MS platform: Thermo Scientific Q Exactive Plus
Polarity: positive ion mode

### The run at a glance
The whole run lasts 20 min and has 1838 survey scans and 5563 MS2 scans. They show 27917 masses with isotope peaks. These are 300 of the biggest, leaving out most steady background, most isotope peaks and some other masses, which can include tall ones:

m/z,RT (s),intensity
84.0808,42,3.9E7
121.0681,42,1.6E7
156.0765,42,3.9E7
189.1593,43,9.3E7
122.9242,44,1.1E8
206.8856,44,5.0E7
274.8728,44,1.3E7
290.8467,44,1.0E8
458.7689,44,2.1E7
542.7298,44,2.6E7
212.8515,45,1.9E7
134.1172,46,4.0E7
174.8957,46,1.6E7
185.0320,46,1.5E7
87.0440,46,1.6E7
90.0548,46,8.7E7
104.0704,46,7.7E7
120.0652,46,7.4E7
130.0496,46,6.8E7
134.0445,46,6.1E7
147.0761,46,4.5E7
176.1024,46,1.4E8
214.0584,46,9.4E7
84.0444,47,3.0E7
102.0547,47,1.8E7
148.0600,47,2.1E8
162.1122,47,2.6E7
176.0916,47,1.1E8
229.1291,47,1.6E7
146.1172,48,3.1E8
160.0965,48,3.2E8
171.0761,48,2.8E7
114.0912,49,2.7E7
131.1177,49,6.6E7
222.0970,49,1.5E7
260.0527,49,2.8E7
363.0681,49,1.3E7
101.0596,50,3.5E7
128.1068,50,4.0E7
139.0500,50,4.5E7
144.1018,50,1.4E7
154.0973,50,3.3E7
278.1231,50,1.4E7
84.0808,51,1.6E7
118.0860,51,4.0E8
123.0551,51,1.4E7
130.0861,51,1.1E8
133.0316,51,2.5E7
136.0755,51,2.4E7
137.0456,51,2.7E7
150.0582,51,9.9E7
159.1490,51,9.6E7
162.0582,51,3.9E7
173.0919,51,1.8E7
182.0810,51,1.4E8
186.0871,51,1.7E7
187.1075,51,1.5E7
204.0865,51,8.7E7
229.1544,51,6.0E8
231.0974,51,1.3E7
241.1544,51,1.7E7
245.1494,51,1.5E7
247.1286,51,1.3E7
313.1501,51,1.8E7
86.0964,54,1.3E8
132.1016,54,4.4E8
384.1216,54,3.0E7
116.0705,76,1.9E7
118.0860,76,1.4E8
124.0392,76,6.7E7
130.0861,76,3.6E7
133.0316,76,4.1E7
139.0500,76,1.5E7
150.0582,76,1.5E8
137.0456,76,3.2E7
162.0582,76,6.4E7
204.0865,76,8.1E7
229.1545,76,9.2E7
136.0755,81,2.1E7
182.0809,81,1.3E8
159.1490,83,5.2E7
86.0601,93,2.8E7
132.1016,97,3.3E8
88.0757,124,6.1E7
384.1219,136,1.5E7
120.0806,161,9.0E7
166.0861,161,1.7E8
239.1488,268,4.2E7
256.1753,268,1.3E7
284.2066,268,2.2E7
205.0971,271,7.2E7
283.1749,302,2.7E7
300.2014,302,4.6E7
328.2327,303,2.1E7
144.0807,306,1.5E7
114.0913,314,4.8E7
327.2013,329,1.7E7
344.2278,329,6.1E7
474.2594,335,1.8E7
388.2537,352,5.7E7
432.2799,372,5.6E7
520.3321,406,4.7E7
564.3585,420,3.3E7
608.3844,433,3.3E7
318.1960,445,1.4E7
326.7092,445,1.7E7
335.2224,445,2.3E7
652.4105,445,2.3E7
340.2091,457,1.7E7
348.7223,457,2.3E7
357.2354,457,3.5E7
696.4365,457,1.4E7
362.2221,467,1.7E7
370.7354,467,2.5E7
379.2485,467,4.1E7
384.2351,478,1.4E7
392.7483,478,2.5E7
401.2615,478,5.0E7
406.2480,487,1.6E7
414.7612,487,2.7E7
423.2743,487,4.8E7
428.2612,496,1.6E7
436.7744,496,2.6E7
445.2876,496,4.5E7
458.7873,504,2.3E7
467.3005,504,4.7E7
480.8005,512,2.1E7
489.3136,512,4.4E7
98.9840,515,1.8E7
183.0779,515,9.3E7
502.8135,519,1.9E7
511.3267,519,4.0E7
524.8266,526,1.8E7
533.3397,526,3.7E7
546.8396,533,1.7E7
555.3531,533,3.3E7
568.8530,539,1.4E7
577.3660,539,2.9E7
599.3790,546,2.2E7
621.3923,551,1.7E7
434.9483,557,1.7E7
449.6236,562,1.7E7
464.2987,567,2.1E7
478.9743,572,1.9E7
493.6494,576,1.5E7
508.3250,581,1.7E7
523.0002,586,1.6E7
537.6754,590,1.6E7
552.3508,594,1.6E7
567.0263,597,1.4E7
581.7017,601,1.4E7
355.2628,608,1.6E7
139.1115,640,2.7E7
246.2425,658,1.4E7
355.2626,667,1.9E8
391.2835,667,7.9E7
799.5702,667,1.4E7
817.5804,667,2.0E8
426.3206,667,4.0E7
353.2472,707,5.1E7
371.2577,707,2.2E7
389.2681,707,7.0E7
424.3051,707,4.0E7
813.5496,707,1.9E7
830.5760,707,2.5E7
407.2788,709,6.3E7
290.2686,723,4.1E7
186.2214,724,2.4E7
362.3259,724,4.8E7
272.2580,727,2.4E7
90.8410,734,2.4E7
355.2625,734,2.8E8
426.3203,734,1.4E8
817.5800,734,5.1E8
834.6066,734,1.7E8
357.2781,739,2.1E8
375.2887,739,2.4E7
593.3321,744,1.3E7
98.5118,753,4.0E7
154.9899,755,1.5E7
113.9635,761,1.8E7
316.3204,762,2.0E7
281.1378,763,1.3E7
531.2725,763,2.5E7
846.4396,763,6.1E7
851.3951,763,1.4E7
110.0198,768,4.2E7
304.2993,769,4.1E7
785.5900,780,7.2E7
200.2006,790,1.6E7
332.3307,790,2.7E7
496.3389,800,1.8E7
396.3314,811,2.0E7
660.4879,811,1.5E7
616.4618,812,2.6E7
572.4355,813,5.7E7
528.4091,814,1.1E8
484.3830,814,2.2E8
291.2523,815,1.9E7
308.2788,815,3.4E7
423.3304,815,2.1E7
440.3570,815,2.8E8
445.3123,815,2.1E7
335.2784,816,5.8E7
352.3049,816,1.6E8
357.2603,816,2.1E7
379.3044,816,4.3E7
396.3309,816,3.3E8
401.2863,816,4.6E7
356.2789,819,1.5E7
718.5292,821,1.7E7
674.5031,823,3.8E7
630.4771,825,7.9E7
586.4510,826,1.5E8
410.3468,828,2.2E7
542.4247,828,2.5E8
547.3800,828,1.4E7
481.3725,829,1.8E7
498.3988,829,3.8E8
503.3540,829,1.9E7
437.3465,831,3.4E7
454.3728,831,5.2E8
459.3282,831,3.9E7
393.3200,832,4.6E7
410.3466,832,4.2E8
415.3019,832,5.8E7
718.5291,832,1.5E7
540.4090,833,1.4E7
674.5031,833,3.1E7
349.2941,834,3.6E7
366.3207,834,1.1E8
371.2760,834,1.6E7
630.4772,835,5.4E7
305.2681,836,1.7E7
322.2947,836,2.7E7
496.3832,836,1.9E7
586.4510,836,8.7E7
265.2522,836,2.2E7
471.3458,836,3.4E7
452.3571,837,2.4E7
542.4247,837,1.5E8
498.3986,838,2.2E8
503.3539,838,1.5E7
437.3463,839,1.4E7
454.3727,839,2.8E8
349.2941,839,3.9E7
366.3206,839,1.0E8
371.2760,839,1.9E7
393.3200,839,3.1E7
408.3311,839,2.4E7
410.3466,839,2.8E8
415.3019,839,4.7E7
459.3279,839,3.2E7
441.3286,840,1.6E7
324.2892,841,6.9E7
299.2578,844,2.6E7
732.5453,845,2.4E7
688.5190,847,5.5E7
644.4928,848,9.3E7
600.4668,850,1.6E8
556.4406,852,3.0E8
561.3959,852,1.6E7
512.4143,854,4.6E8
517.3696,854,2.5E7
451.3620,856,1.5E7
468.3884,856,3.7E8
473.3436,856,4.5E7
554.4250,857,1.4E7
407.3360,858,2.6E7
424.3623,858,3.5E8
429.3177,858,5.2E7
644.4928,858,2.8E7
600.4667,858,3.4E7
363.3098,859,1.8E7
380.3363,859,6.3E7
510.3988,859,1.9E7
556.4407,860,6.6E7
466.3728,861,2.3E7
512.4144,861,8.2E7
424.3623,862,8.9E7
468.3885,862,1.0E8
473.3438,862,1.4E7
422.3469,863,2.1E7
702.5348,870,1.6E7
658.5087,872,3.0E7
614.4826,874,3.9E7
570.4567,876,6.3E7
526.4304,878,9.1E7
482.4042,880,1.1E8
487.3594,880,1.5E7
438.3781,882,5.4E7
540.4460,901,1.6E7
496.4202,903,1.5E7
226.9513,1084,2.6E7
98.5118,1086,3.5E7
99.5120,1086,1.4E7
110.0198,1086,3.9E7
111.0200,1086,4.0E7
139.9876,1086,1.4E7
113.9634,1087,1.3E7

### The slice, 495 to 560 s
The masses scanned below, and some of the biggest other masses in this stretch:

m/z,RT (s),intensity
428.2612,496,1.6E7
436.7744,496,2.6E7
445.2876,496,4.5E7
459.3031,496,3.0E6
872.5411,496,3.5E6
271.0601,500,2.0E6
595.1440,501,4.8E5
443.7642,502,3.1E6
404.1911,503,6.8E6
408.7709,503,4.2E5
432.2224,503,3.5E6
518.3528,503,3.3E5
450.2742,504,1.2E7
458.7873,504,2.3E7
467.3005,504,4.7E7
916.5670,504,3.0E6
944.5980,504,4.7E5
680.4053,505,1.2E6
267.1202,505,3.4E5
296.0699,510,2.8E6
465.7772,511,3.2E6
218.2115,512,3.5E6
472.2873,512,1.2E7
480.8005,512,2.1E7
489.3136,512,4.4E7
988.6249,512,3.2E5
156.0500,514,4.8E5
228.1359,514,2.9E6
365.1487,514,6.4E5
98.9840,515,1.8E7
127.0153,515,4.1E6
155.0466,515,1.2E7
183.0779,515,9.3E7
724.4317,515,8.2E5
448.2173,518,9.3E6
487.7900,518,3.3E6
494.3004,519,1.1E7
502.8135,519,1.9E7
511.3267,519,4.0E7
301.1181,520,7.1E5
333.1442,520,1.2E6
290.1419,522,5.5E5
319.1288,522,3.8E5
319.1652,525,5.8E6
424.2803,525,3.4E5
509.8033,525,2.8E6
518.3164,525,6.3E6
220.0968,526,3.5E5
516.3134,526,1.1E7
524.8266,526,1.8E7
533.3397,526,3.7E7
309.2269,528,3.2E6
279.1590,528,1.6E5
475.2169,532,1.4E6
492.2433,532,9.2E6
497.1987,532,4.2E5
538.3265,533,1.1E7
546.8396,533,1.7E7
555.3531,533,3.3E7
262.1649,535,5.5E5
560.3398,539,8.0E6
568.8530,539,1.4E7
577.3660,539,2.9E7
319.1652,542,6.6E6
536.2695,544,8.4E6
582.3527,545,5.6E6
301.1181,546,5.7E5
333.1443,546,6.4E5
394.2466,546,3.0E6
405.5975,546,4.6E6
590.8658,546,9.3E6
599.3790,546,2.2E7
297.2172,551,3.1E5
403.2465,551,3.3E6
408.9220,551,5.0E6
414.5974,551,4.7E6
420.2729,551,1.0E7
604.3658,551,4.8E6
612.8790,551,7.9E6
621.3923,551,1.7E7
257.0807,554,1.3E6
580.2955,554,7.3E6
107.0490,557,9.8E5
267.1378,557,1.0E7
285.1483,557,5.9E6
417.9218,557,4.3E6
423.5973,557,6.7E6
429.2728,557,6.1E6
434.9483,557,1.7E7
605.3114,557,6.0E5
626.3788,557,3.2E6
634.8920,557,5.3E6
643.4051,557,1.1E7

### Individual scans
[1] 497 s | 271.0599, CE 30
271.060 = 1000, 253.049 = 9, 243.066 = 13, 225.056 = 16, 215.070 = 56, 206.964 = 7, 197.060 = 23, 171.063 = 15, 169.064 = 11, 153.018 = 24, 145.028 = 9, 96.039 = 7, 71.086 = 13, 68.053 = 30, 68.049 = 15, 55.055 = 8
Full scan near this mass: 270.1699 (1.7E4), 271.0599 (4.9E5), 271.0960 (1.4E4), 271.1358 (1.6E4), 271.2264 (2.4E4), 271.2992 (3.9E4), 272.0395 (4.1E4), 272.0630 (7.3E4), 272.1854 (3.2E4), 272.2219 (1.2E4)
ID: The ion is C15H11O5+.
Peak assignments: m/z 271.060 C15H11O5+ precursor; m/z 253.049 C15H9O4+ loss of H2O; m/z 243.066 C14H11O4+ loss of CO; m/z 215.070 C13H11O3+ loss of C2O2; m/z 197.060 C13H9O2+ loss of C2H2O3; m/z 169.064 C12H9O+; m/z 153.018 C7H5O4+; m/z 145.028 C9H5O2+

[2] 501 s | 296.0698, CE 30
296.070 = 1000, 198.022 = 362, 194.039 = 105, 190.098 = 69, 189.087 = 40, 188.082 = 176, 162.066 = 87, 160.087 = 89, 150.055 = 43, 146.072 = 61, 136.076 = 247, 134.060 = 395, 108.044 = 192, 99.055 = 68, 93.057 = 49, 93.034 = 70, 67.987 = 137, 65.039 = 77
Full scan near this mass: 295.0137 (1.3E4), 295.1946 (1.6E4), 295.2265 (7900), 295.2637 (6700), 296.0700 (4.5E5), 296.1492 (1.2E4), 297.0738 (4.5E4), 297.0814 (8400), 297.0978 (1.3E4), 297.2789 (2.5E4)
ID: [M+H]+, C12H13N3O4S, n1oc(C)cc1NS(=O)(=O)c1ccc(NC(C)=O)cc1, Acetyl-sulfamethoxazole [level 2]. Compound class: Benzene and substituted derivatives.
Peak assignments: m/z 296.070 C12H14N3O4S+ precursor; m/z 198.022 C8H8NO3S+ loss of C4H6N2O; m/z 194.039 C8H8N3OS+; m/z 190.098 C10H12N3O+; m/z 188.082 C10H10N3O+; m/z 162.066 C8H8N3O+; m/z 160.087 C9H10N3+; m/z 150.055 C8H8NO2+; m/z 146.072 C8H8N3+; m/z 136.076 C8H10NO+; m/z 134.060 C8H8NO+; m/z 108.044 C6H6NO+; m/z 99.055 C4H7N2O+; m/z 93.057 C6H7N+•; m/z 93.034 C6H5O+; m/z 65.039 C5H5+

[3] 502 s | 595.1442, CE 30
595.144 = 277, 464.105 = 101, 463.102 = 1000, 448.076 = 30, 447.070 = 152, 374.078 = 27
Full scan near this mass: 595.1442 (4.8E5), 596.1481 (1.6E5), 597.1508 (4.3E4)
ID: Tentative composition C30H27O13+.
Peak assignments: m/z 595.144 C30H27O13+ precursor; m/z 463.102 C25H19O9+; m/z 447.070 C24H15O9+

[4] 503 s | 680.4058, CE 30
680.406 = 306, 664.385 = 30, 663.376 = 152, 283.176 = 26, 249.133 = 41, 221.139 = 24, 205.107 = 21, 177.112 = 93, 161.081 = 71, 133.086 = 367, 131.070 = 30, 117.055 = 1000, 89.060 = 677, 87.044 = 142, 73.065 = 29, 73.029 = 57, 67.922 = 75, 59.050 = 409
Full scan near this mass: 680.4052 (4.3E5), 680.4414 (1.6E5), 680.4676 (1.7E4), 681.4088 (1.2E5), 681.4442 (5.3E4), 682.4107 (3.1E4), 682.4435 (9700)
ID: Tentatively COC(=O)COCCOCCOCCOCCOCCOCCOCCOCCOCCOCCOCCOCCOCCO (C29H58O16, [M+NH4]+). Class: Carboxylic acids and derivatives.
Structure candidates for C29H58O16 [M+NH4]+, most likely first: 66% COC(=O)COCCOCCOCCOCCOCCOCCOCCOCCOCCOCCOCCOCCOCCO; 3% O=C(O)CCOCCOCCOCCOCCOCCOCCOCCOCCOCCOCCOCCOCCOCCO; 31% none of these
Peak assignments: m/z 680.406 C29H62NO16+ precursor; m/z 663.376 C29H59O16+ loss of NH3; m/z 249.133 C11H21O6+; m/z 177.112 C8H17O4+; m/z 161.081 C7H13O4+; m/z 133.086 C6H13O3+; m/z 117.055 C5H9O3+; m/z 89.060 C4H9O2+; m/z 87.044 C4H7O2+; m/z 73.029 C3H5O2+; m/z 59.050 C3H7O+

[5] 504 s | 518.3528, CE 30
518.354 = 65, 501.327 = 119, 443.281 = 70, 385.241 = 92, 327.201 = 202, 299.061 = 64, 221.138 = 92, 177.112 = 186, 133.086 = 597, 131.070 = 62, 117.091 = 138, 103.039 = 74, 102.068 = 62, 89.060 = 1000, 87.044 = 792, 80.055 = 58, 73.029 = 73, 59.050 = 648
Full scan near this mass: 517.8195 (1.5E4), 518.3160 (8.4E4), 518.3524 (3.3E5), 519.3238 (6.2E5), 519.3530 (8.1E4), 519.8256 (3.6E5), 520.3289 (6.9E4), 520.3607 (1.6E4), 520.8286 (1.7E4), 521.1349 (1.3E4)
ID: Likely formula C23H48O11 ([M+NH4]+, ion C23H52NO11+). Class: Organooxygen compounds.
Structure candidates for C23H48O11 [M+NH4]+, most likely first: 16% CC(CO)OCC(C)OCC(C)OCCOCCOCCOCCOCCOCCOCCO (in silico); 84% none of these
Peak assignments: m/z 518.354 C23H52NO11+ precursor; m/z 501.327 C23H49O11+ loss of NH3; m/z 385.241 C17H37O9+; m/z 327.201 C14H31O8+; m/z 221.138 C10H21O5+; m/z 177.112 C8H17O4+; m/z 133.086 C6H13O3+; m/z 131.070 C6H11O3+; m/z 117.091 C6H13O2+; m/z 103.039 C4H7O3+; m/z 89.060 C4H9O2+; m/z 87.044 C4H7O2+; m/z 73.029 C3H5O2+; m/z 59.050 C3H7O+

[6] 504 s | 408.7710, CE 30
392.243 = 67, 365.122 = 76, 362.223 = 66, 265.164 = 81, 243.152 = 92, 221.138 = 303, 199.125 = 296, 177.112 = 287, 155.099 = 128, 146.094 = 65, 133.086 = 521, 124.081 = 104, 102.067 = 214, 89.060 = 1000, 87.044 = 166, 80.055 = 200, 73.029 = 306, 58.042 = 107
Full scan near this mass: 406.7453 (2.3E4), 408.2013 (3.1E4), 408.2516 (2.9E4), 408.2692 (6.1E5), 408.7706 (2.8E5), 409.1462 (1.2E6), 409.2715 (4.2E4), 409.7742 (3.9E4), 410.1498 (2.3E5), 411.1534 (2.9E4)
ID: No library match. Formula: undetermined. By mass alone: 133.086 C6H13O3+, 89.060 C4H9O2+, 87.044 C4H7O2+, 73.029 C3H5O2+. Commonly read as 133.086 (polyethylene glycol unit), 89.060 (polyethylene glycol unit), though other structures fit. The spectrum may be mixed.

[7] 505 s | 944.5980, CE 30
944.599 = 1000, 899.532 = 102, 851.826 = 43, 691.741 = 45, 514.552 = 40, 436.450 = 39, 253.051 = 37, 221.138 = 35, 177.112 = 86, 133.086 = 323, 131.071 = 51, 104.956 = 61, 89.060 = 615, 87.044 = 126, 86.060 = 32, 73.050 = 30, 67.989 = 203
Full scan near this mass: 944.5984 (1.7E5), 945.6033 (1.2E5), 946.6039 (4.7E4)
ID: Tentative composition C42H90NO21+.
Peak assignments: m/z 944.599 C42H90NO21+ precursor; m/z 436.450 C29H58NO+; m/z 221.138 C10H21O5+; m/z 177.112 C8H17O4+; m/z 133.086 C6H13O3+; m/z 131.071 C6H11O3+; m/z 89.060 C4H9O2+; m/z 87.044 C4H7O2+; m/z 67.989 C3O2+•

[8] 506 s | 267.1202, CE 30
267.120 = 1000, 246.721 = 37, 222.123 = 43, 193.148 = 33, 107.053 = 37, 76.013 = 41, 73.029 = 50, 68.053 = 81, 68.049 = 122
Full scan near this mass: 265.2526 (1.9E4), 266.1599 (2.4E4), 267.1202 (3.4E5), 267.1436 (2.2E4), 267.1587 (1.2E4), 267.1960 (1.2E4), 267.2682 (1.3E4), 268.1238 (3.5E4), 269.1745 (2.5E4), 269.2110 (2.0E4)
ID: Tentative composition C12H20NaO5+. This ion alone may not settle the call.

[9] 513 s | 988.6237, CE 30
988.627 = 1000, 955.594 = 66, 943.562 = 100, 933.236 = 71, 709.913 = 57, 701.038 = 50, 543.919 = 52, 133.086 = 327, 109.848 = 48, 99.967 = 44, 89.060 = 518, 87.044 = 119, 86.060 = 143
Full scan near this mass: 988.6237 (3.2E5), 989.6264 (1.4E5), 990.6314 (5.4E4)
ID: Tentative composition C44H94NO22+.
Peak assignments: m/z 988.627 C44H94NO22+ precursor; m/z 133.086 C6H13O3+; m/z 89.060 C4H9O2+; m/z 87.044 C4H7O2+

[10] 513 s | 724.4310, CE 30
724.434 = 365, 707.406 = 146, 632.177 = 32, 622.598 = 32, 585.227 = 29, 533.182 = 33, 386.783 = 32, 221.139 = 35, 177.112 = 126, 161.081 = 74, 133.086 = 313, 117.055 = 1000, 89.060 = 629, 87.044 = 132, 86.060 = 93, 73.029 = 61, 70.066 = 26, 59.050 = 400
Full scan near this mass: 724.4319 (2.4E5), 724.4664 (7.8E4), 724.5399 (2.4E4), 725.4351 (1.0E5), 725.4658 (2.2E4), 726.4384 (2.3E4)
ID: Likely formula C31H62O17 ([M+NH4]+, ion C31H66NO17+). Class: Carboxylic acids and derivatives.
Structure candidates for C31H62O17 [M+NH4]+, most likely first: 44% COC(=O)COCCOCCOCCOCCOCCOCCOCCOCCOCCOCCOCCOCCOCCOCCO; 9% O=C(O)CCOCCOCCOCCOCCOCCOCCOCCOCCOCCOCCOCCOCCOCCOCCO; 47% none of these
Peak assignments: m/z 724.434 C31H66NO17+ precursor; m/z 707.406 C31H63O17+ loss of NH3; m/z 177.112 C8H17O4+; m/z 161.081 C7H13O4+; m/z 133.086 C6H13O3+; m/z 117.055 C5H9O3+; m/z 89.060 C4H9O2+; m/z 87.044 C4H7O2+; m/z 73.029 C3H5O2+; m/z 59.050 C3H7O+

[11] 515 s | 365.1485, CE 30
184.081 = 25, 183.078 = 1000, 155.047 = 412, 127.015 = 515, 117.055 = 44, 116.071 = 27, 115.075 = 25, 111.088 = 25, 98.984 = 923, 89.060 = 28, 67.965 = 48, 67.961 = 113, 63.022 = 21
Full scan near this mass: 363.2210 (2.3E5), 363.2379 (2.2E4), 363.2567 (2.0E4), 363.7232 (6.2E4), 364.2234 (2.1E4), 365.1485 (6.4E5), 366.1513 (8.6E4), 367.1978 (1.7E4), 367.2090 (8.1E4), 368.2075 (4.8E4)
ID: The ion is C12H31O8P2+. Class: Organic phosphoric acids and derivatives.
Peak assignments: m/z 183.078 C6H16O4P+; m/z 155.047 C4H12O4P+; m/z 127.015 C2H8O4P+; m/z 117.055 C5H9O3+; m/z 98.984 H4O4P+

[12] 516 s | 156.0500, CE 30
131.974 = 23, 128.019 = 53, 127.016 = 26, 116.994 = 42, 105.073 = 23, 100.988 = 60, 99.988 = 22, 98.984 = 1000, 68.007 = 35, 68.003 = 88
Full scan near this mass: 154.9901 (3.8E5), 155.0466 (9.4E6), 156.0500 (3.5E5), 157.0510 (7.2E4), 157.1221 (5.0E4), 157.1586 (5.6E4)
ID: [M+H]+ of C4H11O4P, probably Diethyl hydrogen phosphate, CCOP(=O)(O)OCC. Class: Organic phosphoric acids and derivatives. The selected precursor is its M+1 isotope peak.

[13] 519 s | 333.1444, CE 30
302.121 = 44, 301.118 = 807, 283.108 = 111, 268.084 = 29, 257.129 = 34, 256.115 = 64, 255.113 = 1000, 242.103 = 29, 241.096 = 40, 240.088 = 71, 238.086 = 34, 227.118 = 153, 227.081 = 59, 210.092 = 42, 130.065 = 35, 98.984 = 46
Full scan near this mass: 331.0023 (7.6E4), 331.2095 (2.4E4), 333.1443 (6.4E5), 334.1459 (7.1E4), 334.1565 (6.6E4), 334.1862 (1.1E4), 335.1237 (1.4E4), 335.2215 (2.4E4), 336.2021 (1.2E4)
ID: Likely formula C17H20N2O5 ([M+H]+, ion C17H21N2O5+).
Peak assignments: m/z 301.118 C16H17N2O4+ loss of CH4O; m/z 283.108 C16H15N2O3+; m/z 255.113 C15H15N2O2+ loss of C2H6O3; m/z 241.096 C14H13N2O2+ loss of C3H8O3; m/z 227.118 C14H15N2O+; m/z 227.081 C13H11N2O2+; m/z 210.092 C14H12NO+

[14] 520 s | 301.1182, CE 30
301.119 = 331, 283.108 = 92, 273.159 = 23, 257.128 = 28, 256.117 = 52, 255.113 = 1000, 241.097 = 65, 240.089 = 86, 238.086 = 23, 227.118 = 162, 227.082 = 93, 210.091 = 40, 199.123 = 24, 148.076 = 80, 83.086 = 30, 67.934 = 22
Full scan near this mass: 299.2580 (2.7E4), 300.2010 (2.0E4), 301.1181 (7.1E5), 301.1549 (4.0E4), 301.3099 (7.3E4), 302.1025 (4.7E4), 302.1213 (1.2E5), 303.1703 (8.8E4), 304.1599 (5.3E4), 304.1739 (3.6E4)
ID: Elutes with scan 13, which has this ion among its fragments, so it may be a piece broken off in the ion source. Going by this scan only: The ion is C16H17N2O4+.
Peak assignments: m/z 301.119 C16H17N2O4+ precursor; m/z 283.108 C16H15N2O3+ loss of H2O; m/z 255.113 C15H15N2O2+ loss of CH2O2; m/z 241.097 C14H13N2O2+ loss of C2H4O2; m/z 227.118 C14H15N2O+ loss of C2H2O3; m/z 227.082 C13H11N2O2+ loss of C3H6O2; m/z 148.076 C9H10NO+

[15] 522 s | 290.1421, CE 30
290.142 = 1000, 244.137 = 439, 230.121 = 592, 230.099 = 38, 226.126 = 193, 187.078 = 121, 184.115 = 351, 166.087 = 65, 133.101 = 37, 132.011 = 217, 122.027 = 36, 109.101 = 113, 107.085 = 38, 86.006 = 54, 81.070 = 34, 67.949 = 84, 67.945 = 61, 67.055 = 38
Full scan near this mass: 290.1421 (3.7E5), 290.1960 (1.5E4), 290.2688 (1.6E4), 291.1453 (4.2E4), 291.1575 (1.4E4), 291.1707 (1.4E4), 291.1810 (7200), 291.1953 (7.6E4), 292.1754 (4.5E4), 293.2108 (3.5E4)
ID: Tentative composition C13H24NO4S+. Class: Carboxylic acids and derivatives.
Peak assignments: m/z 290.142 C13H24NO4S+ precursor; m/z 244.137 C12H22NO2S+ loss of CH2O2; m/z 230.121 C11H20NO2S+ loss of C2H4O2; m/z 226.126 C12H20NOS+ loss of CH2O2 + H2O; m/z 187.078 C9H15O2S+; m/z 184.115 C10H18NS+; m/z 166.087 C9H12NO2+; m/z 133.101 C10H13+; m/z 132.011 C4H6NO2S+; m/z 122.027 C3H8NO2S+; m/z 109.101 C8H13+; m/z 107.085 C8H11+; m/z 86.006 C3H4NS+; m/z 81.070 C6H9+; m/z 67.055 C5H7+

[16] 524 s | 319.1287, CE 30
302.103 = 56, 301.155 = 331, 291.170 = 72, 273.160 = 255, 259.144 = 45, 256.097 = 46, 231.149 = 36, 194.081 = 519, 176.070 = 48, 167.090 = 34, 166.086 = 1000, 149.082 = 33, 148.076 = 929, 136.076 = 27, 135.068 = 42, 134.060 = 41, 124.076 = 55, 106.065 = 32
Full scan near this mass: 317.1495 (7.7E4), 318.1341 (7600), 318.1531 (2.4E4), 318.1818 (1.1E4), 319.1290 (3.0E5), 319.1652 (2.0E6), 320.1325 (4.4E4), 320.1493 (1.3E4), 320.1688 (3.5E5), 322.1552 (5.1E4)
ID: Tentative composition C16H19N2O5+. The spectrum may be mixed.
Peak assignments: m/z 302.103 C16H16NO5+ loss of NH3; m/z 256.097 C15H14NO3+ loss of CH5NO2; m/z 194.081 C10H12NO3+; m/z 176.070 C10H10NO2+; m/z 166.086 C9H12NO2+; m/z 148.076 C9H10NO+; m/z 134.060 C8H8NO+; m/z 124.076 C7H10NO+

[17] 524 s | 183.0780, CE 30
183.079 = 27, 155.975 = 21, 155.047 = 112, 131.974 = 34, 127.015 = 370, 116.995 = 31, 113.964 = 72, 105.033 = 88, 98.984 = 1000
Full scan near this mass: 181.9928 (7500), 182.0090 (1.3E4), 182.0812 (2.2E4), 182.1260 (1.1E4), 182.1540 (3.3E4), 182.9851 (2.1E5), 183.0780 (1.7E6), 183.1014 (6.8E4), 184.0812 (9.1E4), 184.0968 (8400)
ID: Best structure, with high confidence: Triethyl phosphate, CCOP(=O)(OCC)OCC (C6H15O4P, [M+H]+). Class: Organic phosphoric acids and derivatives.
Structure candidates for C6H15O4P [M+H]+, most likely first: 97% Triethyl phosphate, CCOP(=O)(OCC)OCC; 3% none of these
Peak assignments: m/z 183.079 C6H16O4P+ precursor; m/z 155.047 C4H12O4P+ loss of C2H4; m/z 127.015 C2H8O4P+ loss of C4H8; m/z 98.984 H4O4P+ loss of C6H12

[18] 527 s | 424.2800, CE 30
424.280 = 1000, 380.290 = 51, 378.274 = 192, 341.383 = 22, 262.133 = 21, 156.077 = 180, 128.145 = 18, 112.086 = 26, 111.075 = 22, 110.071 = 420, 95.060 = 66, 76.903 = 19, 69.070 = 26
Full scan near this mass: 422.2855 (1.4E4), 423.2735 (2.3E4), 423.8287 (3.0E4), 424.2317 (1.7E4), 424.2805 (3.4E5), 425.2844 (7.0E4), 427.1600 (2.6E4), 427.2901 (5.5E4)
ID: Likely formula C22H37N3O5 ([M+H]+, ion C22H38N3O5+). Class: Carboxylic acids and derivatives.
Structure candidates for C22H37N3O5 [M+H]+, most likely first: 20% O=C(O)CCCCCCCCCCCCCCC(=O)NC(Cc1cnc[nH]1)C(=O)O (in silico); 80% none of these
Peak assignments: m/z 424.280 C22H38N3O5+ precursor; m/z 380.290 C21H38N3O3+ loss of CO2; m/z 378.274 C21H36N3O3+ loss of CH2O2; m/z 156.077 C6H10N3O2+; m/z 112.086 C5H10N3+; m/z 110.071 C5H8N3+; m/z 95.060 C5H7N2+; m/z 69.070 C5H9+

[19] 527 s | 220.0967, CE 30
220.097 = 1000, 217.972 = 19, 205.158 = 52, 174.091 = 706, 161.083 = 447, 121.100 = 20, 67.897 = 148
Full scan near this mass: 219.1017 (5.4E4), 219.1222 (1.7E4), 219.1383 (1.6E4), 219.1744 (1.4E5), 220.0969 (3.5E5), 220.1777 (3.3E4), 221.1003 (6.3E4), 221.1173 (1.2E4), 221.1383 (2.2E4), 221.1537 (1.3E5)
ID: The ion is C12H14NO3+.
Peak assignments: m/z 220.097 C12H14NO3+ precursor; m/z 174.091 C11H12NO+ loss of CH2O2; m/z 161.083 C10H11NO+•

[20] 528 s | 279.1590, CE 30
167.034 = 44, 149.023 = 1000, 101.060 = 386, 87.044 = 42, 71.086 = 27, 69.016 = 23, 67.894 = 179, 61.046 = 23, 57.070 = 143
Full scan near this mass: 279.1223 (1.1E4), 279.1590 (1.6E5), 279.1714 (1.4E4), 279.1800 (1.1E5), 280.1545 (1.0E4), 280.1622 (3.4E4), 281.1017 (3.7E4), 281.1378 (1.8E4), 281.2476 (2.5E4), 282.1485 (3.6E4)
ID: Tentatively MEHP, CCCCC(CC)COC(=O)c1ccccc1C(=O)O (C16H22O4, [M+H]+). Class: Benzene and substituted derivatives.
Structure candidates for C16H22O4 [M+H]+, most likely first: 64% MEHP, CCCCC(CC)COC(=O)c1ccccc1C(=O)O; 6% Dibutyl phthalate, CCCCOC(=O)c1ccccc1C(=O)OCCCC; 5% Octyl hydrogen phthalate, CCCCCCCCOC(=O)c1ccccc1C(=O)O; 5% Diisobutyl phthalate, CC(C)COC(=O)c1ccccc1C(=O)OCC(C)C; 20% none of these
Peak assignments: m/z 167.034 C8H7O4+; m/z 149.023 C8H5O3+; m/z 101.060 C5H9O2+; m/z 87.044 C4H7O2+; m/z 57.070 C4H9+

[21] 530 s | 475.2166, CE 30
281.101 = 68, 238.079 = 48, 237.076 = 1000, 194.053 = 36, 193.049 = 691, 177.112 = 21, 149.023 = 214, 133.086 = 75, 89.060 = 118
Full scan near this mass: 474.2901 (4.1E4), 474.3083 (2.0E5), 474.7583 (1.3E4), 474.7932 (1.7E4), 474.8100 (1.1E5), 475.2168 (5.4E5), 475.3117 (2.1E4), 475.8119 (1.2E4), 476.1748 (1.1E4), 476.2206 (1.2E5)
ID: Tentative composition C22H35O11+. Class: Benzene and substituted derivatives.
Peak assignments: m/z 281.101 C14H17O6+; m/z 237.076 C12H13O5+; m/z 193.049 C10H9O4+; m/z 149.023 C8H5O3+; m/z 133.086 C6H13O3+; m/z 89.060 C4H9O2+

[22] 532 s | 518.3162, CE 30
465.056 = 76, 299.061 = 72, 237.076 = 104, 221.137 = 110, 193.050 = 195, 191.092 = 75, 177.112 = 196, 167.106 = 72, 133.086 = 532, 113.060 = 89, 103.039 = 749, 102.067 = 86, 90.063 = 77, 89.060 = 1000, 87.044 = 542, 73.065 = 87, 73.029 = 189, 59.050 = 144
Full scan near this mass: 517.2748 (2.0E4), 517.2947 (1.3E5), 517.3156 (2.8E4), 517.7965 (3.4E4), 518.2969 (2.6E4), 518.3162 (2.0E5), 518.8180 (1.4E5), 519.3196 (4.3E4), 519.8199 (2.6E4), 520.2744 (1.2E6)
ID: Reads as multiply charged ion. This ion alone may not settle the call. The spectrum may be mixed.

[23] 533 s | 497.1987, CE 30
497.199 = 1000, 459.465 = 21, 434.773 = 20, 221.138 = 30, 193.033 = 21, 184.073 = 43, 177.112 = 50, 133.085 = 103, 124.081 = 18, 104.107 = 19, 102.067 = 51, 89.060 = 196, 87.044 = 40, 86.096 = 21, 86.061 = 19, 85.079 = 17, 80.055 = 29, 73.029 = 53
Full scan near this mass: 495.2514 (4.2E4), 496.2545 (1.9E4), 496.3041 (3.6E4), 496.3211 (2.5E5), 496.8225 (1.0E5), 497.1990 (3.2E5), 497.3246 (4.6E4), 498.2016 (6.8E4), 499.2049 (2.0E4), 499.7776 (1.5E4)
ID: Elutes with scan 21, and the two masses fit one molecule, C22H34O11, as [M+H]+ there and [M+Na]+ here. From this scan alone: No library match. Formula: undetermined. By mass alone: 104.107 C5H14NO+, 89.060 C4H9O2+, 87.044 C4H7O2+, 86.096 C5H12N+, 86.061 C4H8NO+, 73.029 C3H5O2+. Commonly read as 89.060 (polyethylene glycol unit), though other structures fit.

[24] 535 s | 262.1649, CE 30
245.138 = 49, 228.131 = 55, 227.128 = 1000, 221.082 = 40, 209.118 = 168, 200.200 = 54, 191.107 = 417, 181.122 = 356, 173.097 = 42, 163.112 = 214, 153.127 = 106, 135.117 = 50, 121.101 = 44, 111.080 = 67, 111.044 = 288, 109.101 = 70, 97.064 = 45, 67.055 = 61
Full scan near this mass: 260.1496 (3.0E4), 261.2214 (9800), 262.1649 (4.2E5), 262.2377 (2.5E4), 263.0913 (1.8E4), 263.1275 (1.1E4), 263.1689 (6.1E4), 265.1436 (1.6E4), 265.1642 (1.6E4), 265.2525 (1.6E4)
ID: Likely formula C12H20O5 ([M+NH4]+, ion C12H24NO5+).
Peak assignments: m/z 245.138 C12H21O5+ loss of NH3; m/z 227.128 C12H19O4+ loss of H2O + NH3; m/z 209.118 C12H17O3+ loss of 2 H2O + NH3; m/z 191.107 C12H15O2+; m/z 181.122 C11H17O2+; m/z 173.097 C12H13O+; m/z 163.112 C11H15O+; m/z 153.127 C10H17O+; m/z 135.117 C10H15+; m/z 121.101 C9H13+; m/z 111.080 C7H11O+; m/z 111.044 C6H7O2+; m/z 109.101 C8H13+; m/z 97.064 C6H9O+; m/z 67.055 C5H7+

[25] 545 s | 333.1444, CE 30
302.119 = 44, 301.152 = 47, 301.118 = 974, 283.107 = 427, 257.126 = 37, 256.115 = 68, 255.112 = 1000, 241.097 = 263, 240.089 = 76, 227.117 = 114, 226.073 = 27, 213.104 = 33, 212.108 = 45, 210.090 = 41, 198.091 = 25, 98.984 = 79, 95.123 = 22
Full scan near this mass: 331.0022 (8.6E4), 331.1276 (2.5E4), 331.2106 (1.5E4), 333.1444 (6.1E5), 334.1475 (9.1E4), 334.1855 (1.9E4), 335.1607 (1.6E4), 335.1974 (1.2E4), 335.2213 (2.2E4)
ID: Likely formula C17H20N2O5 ([M+H]+, ion C17H21N2O5+).
Peak assignments: m/z 301.118 C16H17N2O4+ loss of CH4O; m/z 283.107 C16H15N2O3+; m/z 255.112 C15H15N2O2+ loss of C2H6O3; m/z 241.097 C14H13N2O2+ loss of C3H8O3; m/z 227.117 C14H15N2O+

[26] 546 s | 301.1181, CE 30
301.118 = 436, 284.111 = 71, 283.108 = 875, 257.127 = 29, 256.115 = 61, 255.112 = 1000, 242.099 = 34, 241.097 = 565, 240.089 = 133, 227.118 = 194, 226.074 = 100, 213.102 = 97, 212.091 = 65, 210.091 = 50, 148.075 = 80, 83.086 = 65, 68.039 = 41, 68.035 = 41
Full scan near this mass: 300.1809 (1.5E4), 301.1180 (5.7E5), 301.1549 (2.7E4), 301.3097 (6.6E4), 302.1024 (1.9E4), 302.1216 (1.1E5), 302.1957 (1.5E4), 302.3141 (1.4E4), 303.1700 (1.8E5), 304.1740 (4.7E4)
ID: Comes out with scan 25, which has this ion among its fragments, so it may be a piece formed before the scan. Going by this scan only: The ion is C16H17N2O4+.
Peak assignments: m/z 301.118 C16H17N2O4+ precursor; m/z 283.108 C16H15N2O3+ loss of H2O; m/z 255.112 C15H15N2O2+ loss of CH2O2; m/z 241.097 C14H13N2O2+ loss of C2H4O2; m/z 240.089 C14H12N2O2+•; m/z 227.118 C14H15N2O+ loss of C2H2O3; m/z 213.102 C13H13N2O+ loss of C3H4O3; m/z 212.091 C10H14NO4+ loss of C6H3N; m/z 210.091 C14H12NO+ loss of C2H5NO3; m/z 148.075 C9H10NO+; m/z 83.086 C6H11+

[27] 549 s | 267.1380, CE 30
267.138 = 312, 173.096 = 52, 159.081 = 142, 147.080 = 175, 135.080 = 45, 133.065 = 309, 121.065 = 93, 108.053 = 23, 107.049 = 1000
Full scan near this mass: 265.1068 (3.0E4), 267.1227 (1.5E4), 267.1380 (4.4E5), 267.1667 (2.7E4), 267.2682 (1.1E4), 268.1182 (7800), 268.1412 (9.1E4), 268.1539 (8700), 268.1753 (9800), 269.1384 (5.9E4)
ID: The ion is C18H19O2+.
Peak assignments: m/z 267.138 C18H19O2+ precursor; m/z 173.096 C12H13O+ loss of C6H6O; m/z 159.081 C11H11O+; m/z 147.080 C10H11O+; m/z 135.080 C9H11O+; m/z 133.065 C9H9O+; m/z 121.065 C8H9O+; m/z 107.049 C7H7O+

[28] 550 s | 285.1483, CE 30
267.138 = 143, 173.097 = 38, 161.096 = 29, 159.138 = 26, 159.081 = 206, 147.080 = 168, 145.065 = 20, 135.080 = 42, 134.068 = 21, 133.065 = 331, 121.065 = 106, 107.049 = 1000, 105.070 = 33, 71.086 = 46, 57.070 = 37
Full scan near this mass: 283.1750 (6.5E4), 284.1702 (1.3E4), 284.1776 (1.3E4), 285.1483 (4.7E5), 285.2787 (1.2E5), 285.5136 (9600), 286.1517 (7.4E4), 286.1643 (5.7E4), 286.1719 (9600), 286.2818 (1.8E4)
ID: Putatively Enterodiol (C18H22O4, [M+H-H2O]+): c1ccc(O)cc1CC(CO)C(CO)Cc1cccc(O)c1. (Lignans, neolignans and related compounds > Dibenzylbutane lignans).
Peak assignments: m/z 267.138 C18H19O2+ loss of H2O; m/z 173.097 C12H13O+; m/z 161.096 C11H13O+; m/z 159.081 C11H11O+; m/z 147.080 C10H11O+; m/z 145.065 C10H9O+; m/z 135.080 C9H11O+; m/z 133.065 C9H9O+; m/z 121.065 C8H9O+; m/z 107.049 C7H7O+; m/z 105.070 C8H9+

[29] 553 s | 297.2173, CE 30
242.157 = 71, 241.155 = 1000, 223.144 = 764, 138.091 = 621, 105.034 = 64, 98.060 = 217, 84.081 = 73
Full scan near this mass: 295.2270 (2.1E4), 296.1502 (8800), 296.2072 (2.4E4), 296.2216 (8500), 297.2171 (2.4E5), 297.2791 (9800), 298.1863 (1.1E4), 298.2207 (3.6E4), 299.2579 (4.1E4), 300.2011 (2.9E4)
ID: Tentative composition C16H29N2O3+.
Peak assignments: m/z 241.155 C12H21N2O3+ loss of C4H8; m/z 223.144 C12H19N2O2+ loss of C4H10O; m/z 138.091 C8H12NO+; m/z 105.034 C7H5O+; m/z 98.060 C5H8NO+; m/z 84.081 C5H10N+

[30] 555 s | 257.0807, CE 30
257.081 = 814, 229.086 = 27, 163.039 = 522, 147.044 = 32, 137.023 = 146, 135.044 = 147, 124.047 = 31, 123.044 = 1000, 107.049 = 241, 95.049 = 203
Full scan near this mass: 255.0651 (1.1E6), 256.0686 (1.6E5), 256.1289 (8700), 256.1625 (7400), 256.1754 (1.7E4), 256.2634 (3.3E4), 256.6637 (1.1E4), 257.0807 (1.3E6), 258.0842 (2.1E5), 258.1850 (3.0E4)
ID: Putatively Dihydrodaidzein (C15H12O4, [M+H]+): C1(c2ccc(O)cc2)COc2cc(O)ccc2C1=O. (Phenylpropanoids and polyketides / Isoflavonoids).
Peak assignments: m/z 257.081 C15H13O4+ precursor; m/z 229.086 C14H13O3+ loss of CO; m/z 163.039 C9H7O3+ loss of C6H6O; m/z 137.023 C7H5O3+; m/z 135.044 C8H7O2+; m/z 123.044 C7H7O2+; m/z 107.049 C7H7O+; m/z 95.049 C6H7O+

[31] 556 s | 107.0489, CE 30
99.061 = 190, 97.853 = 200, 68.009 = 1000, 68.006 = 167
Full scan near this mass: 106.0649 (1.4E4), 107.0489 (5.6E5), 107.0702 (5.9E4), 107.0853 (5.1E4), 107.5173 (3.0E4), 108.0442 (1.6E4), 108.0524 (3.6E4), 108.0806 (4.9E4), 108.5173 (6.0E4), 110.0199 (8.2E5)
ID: Tentative composition C7H7O+. Possibly formed in the source. Some main peaks are unassigned, so the spectrum may be mixed.

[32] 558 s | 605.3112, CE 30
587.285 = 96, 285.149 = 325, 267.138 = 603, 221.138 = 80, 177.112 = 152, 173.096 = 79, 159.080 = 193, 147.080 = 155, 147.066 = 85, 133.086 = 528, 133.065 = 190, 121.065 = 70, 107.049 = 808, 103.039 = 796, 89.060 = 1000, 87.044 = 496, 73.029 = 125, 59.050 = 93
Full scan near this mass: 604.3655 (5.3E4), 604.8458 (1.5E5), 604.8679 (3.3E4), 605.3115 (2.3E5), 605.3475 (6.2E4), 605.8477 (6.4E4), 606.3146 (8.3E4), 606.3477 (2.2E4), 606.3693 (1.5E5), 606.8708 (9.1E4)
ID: Comes out with scan 28, and the two masses fit one molecule, C18H22O4, as [M+H-H2O]+ there and [2M+H]+ here. From this scan alone: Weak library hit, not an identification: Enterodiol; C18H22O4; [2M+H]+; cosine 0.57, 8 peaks. Candidate ion formulas, none certain: C36H45O8+ 0.51; C24H49N2O15+ 0.11. If right, neutral C36H44O8, [M+H]+. Assuming C36H45O8+: fragment formulas: 285.149 C18H21O3+, 267.138 C18H19O2+, 173.096 C12H13O+, 159.080 C11H11O+, 147.080 C10H11O+, 147.066 C6H11O4+, 133.065 C9H9O+, 121.065 C8H9O+, 107.049 C7H7O+, 103.039 C4H7O3+, 87.044 C4H7O2+, 73.029 C3H5O2+, 59.050 C3H7O+. The spectrum may be mixed.

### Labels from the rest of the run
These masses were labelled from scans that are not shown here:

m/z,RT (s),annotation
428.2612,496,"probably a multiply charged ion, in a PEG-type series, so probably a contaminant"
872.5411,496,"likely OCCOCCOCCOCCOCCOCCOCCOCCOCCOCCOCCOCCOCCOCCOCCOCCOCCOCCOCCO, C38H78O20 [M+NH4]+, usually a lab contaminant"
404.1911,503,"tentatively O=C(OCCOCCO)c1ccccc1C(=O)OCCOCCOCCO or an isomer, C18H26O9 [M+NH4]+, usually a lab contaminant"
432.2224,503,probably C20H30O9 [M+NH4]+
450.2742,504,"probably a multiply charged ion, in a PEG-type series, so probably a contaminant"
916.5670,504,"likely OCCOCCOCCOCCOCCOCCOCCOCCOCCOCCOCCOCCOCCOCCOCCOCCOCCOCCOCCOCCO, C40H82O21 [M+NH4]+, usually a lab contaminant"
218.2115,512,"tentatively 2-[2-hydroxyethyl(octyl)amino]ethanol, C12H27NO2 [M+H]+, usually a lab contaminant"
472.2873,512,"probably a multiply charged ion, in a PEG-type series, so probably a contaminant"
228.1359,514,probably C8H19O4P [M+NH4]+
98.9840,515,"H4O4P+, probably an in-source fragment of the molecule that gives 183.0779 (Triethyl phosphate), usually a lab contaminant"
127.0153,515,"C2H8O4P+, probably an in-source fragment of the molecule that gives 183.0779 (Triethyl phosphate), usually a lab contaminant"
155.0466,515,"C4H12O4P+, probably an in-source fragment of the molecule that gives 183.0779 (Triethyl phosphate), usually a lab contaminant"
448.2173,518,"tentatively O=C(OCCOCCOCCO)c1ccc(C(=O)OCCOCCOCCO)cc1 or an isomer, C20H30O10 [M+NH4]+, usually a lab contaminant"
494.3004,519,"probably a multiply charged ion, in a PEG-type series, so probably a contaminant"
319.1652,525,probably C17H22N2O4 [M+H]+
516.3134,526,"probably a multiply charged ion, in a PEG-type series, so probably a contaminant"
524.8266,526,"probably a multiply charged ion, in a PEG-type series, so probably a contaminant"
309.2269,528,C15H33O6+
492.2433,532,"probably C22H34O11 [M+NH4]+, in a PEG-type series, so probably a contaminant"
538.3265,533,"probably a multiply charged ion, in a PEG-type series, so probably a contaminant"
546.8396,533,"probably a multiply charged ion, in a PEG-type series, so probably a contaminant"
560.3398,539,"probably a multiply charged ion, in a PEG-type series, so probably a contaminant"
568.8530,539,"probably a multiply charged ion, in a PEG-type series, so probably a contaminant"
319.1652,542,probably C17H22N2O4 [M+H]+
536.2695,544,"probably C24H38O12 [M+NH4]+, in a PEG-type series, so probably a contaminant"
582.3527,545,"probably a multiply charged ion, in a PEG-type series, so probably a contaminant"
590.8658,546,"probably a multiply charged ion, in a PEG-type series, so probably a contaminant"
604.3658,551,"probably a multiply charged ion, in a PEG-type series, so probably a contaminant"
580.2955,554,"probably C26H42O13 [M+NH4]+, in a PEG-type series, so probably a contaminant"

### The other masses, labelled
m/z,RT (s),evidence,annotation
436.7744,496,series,"probably a PEG-type polymer or detergent, one of a series 44.026 Da apart in neutral mass"
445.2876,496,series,"probably a PEG-type polymer or detergent, one of a series 44.026 Da apart in neutral mass"
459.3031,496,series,"probably a PEG-type polymer or detergent, one of a series 44.026 Da apart in neutral mass"
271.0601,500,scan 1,C15H11O5+
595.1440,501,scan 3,tentatively C30H27O13+
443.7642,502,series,"probably a PEG-type polymer or detergent, one of a series 44.026 Da apart in neutral mass"
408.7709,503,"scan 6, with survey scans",probably an isotope peak of 408.2693
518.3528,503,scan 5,probably C23H48O11 [M+NH4]+
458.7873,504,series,"probably a PEG-type polymer or detergent, one of a series 44.026 Da apart in neutral mass"
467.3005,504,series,"probably a PEG-type polymer or detergent, one of a series 44.026 Da apart in neutral mass"
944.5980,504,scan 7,tentatively C42H90NO21+
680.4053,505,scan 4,"tentatively COC(=O)COCCOCCOCCOCCOCCOCCOCCOCCOCCOCCOCCOCCOCCO, C29H58O16 [M+NH4]+, usually a lab contaminant"
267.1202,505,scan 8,tentatively C12H20NaO5+
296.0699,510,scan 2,"putatively Acetyl-sulfamethoxazole, C12H13N3O4S [M+H]+"
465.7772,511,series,"probably a PEG-type polymer or detergent, one of a series 44.026 Da apart in neutral mass"
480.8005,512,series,"probably a PEG-type polymer or detergent, one of a series 44.026 Da apart in neutral mass"
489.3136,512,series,"probably a PEG-type polymer or detergent, one of a series 44.026 Da apart in neutral mass"
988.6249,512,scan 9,tentatively C44H94NO22+
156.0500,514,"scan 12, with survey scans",probably an isotope peak of 155.0466
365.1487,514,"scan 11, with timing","probably [2M+H]+ of the molecule that gives 183.0779 (Triethyl phosphate), usually a lab contaminant"
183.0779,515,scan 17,"Triethyl phosphate, C6H15O4P [M+H]+, usually a lab contaminant"
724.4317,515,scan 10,probably C31H62O17 [M+NH4]+
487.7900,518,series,"probably a PEG-type polymer or detergent, one of a series 44.026 Da apart in neutral mass"
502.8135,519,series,"probably a PEG-type polymer or detergent, one of a series 44.026 Da apart in neutral mass"
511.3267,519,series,"probably a PEG-type polymer or detergent, one of a series 44.026 Da apart in neutral mass"
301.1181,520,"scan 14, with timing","C16H17N2O4+, probably an in-source fragment of the molecule that gives 333.1442 (C17H20N2O5)"
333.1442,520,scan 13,probably C17H20N2O5 [M+H]+
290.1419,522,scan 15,tentatively C13H24NO4S+
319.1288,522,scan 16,tentatively C16H19N2O5+ (the spectrum may be mixed)
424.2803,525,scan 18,probably C22H37N3O5 [M+H]+
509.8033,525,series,"probably a PEG-type polymer or detergent, one of a series 44.026 Da apart in neutral mass"
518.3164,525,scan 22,probably a multiply charged ion
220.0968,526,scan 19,C12H14NO3+
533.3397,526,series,"probably a PEG-type polymer or detergent, one of a series 44.026 Da apart in neutral mass"
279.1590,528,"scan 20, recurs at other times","tentatively MEHP, C16H22O4 [M+H]+, usually a lab contaminant (perhaps background, or a peak's tail)"
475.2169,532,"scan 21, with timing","probably [M+H]+ of the molecule that gives 492.2433 (C22H34O11), in a PEG-type series, so probably a contaminant"
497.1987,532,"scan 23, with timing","probably [M+Na]+ of the molecule that gives 492.2433 (C22H34O11), in a PEG-type series, so probably a contaminant"
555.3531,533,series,"probably a PEG-type polymer or detergent, one of a series 44.026 Da apart in neutral mass"
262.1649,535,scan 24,probably C12H20O5 [M+NH4]+
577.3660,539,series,"probably a PEG-type polymer or detergent, one of a series 44.026 Da apart in neutral mass"
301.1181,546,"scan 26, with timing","C16H17N2O4+, probably an in-source fragment of the molecule that gives 333.1443 (C17H20N2O5)"
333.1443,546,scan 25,probably C17H20N2O5 [M+H]+
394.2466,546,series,"probably a PEG-type polymer or detergent, one of a series 44.026 Da apart in neutral mass"
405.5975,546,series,"probably a PEG-type polymer or detergent, one of a series 44.026 Da apart in neutral mass"
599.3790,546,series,"probably a PEG-type polymer or detergent, one of a series 44.026 Da apart in neutral mass"
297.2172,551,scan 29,tentatively C16H29N2O3+
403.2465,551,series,"probably a PEG-type polymer or detergent, one of a series 44.026 Da apart in neutral mass"
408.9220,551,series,"probably a PEG-type polymer or detergent, one of a series 44.026 Da apart in neutral mass"
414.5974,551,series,"probably a PEG-type polymer or detergent, one of a series 44.026 Da apart in neutral mass"
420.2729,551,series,"probably a PEG-type polymer or detergent, one of a series 44.026 Da apart in neutral mass"
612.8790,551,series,"probably a PEG-type polymer or detergent, one of a series 44.026 Da apart in neutral mass"
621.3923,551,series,"probably a PEG-type polymer or detergent, one of a series 44.026 Da apart in neutral mass"
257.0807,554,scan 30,"putatively Dihydrodaidzein, C15H12O4 [M+H]+"
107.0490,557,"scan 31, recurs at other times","tentatively C7H7O+ (the spectrum may be mixed) (perhaps background, or a peak's tail)"
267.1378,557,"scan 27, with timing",probably [M+H-2H2O]+ of the molecule that gives 285.1483 (putatively Enterodiol)
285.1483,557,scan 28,"putatively Enterodiol, C18H22O4 [M+H-H2O]+"
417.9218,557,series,"probably a PEG-type polymer or detergent, one of a series 44.026 Da apart in neutral mass"
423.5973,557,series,"probably a PEG-type polymer or detergent, one of a series 44.026 Da apart in neutral mass"
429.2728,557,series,"probably a PEG-type polymer or detergent, one of a series 44.026 Da apart in neutral mass"
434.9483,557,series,"probably a PEG-type polymer or detergent, one of a series 44.026 Da apart in neutral mass"
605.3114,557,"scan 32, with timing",probably [2M+H]+ of the molecule that gives 285.1483 (putatively Enterodiol)
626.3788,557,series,"probably a PEG-type polymer or detergent, one of a series 44.026 Da apart in neutral mass"
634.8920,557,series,"probably a PEG-type polymer or detergent, one of a series 44.026 Da apart in neutral mass"
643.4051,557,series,"probably a PEG-type polymer or detergent, one of a series 44.026 Da apart in neutral mass"

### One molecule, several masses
- At 515 s, 5 masses probably come from one molecule, Triethyl phosphate (C6H15O4P), usually a lab contaminant: 183.0779 [M+H]+, 365.1487 [2M+H]+, 98.9840 fragment, 127.0153 fragment and 155.0466 fragment.
- At 520 s, 2 masses probably come from one molecule, C17H20N2O5: 333.1442 [M+H]+ and 301.1181 fragment.
- At 532 s, 3 masses probably come from one molecule, C22H34O11, in a PEG-type series, so probably a contaminant: 492.2433 [M+NH4]+, 475.2169 [M+H]+ and 497.1987 [M+Na]+.
- At 546 s, 2 masses probably come from one molecule, C17H20N2O5: 333.1443 [M+H]+ and 301.1181 fragment.
- At 557 s, 3 masses probably come from one molecule, putatively Enterodiol (C18H22O4): 285.1483 [M+H-H2O]+, 267.1378 [M+H-2H2O]+ and 605.3114 [2M+H]+.